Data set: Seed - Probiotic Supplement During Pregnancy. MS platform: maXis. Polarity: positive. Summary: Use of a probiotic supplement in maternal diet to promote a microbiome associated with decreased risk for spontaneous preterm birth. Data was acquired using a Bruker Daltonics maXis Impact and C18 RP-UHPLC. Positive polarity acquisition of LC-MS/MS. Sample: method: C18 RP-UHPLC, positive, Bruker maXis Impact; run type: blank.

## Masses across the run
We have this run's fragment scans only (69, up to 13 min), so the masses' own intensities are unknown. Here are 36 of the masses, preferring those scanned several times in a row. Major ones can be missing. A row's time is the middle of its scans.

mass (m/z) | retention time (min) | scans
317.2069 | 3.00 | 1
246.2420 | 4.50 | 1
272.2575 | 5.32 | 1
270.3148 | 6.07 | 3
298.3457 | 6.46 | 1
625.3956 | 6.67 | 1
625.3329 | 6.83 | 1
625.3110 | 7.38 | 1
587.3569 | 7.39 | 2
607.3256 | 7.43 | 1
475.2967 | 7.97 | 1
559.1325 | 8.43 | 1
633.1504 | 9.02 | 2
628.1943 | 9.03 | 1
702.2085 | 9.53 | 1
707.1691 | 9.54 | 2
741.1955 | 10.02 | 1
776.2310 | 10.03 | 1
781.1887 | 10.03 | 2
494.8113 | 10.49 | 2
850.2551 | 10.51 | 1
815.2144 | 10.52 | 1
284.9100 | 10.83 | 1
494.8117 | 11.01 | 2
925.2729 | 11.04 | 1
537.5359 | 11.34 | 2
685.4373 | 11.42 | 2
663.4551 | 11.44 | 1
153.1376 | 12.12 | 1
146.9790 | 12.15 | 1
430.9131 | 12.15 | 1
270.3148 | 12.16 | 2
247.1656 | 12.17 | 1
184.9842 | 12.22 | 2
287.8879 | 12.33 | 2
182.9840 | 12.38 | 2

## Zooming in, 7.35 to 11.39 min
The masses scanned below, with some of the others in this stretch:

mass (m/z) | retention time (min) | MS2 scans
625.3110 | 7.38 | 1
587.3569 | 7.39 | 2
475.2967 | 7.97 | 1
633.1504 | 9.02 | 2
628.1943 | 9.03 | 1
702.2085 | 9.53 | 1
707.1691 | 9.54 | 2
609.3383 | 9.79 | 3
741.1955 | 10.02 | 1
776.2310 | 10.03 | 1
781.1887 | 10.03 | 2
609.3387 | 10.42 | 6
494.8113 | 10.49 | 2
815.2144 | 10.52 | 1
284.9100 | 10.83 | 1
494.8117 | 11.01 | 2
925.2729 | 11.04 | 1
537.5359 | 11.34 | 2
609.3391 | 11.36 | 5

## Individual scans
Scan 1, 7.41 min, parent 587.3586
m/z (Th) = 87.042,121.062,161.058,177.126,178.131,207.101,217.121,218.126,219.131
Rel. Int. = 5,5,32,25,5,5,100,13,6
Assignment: Likely Cc1cc(CCC(=O)OCCOCCOCCOC(=O)CCc2cc(C)c(O)c(C(C)(C)C)c2)cc(C(C)(C)C)c1O (C34H50O8, [M+H]+). This scan alone may not settle the call.
Fragment ions: 217.121: C14H17O2+; 207.101: C12H15O3+; 161.058: C10H9O2+
Structure candidates for C34H50O8 [M+H]+, most likely first: Cc1cc(CCC(=O)OCCOCCOCCOC(=O)CCc2cc(C)c(O)c(C(C)(C)C)c2)cc(C(C)(C)C)c1O, p=86%; something else, p=14%

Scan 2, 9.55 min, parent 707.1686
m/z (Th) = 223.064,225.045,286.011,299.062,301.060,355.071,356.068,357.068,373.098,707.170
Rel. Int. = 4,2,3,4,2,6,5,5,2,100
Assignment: Reads as siloxane background ion. This scan alone may not settle the call.

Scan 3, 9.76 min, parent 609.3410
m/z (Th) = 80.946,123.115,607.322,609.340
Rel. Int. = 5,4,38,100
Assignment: Ion formula probably C34H50NaO8+.

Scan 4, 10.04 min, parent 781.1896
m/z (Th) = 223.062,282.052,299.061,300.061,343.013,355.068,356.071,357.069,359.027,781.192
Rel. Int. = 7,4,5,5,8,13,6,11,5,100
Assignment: Reads as siloxane background ion. This scan alone may not settle the call.

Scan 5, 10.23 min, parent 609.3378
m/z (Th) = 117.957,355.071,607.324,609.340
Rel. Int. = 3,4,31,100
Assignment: Ion formula probably C34H50NaO8+. This scan alone may not settle the call.

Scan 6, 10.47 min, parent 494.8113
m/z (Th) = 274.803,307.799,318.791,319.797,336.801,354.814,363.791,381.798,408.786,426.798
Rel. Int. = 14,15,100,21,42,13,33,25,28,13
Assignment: Reads as inorganic or metal-containing ion.

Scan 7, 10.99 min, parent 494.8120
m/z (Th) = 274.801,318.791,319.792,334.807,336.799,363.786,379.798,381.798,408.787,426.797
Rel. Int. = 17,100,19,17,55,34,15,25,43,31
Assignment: Reads as inorganic or metal-containing ion.

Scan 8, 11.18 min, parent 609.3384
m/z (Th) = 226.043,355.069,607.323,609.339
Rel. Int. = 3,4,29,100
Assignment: Ion formula probably C34H50NaO8+. This scan alone may not settle the call.

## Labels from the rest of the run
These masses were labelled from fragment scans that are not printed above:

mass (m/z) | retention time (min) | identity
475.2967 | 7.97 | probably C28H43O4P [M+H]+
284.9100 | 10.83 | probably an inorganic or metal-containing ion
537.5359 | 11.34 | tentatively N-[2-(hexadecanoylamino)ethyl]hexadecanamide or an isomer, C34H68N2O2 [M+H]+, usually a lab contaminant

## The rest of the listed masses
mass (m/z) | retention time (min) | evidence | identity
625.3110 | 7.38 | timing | probably [M+K]+ of the molecule that gives 587.3569 (C34H50O8), usually a lab contaminant
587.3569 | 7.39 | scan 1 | likely Cc1cc(CCC(=O)OCCOCCOCCOC(=O)CCc2cc(C)c(O)c(C(C)(C)C)c2)cc(C(C)(C)C)c1O, C34H50O8 [M+H]+, usually a lab contaminant
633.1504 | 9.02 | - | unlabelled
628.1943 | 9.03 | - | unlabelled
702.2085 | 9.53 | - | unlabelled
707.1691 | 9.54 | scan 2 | probably a siloxane background ion
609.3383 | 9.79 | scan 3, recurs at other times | tentatively C34H50NaO8+ (perhaps background, or a peak's tail)
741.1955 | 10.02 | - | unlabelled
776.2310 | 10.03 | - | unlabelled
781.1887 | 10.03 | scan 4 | probably a siloxane background ion
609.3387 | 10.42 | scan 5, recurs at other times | tentatively C34H50NaO8+ (perhaps background, or a peak's tail)
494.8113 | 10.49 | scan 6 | probably an inorganic or metal-containing ion
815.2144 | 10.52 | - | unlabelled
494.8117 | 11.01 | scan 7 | probably an inorganic or metal-containing ion
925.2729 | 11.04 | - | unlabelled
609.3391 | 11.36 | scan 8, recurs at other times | tentatively C34H50NaO8+ (perhaps background, or a peak's tail)

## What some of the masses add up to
- At 7.39 min, 2 masses probably come from one molecule, likely Cc1cc(CCC(=O)OCCOCCOCCOC(=O)CCc2cc(C)c(O)c(C(C)(C)C)c2)cc(C(C)(C)C)c1O (C34H50O8), usually a lab contaminant: 587.3569 [M+H]+ and 625.3110 [M+K]+.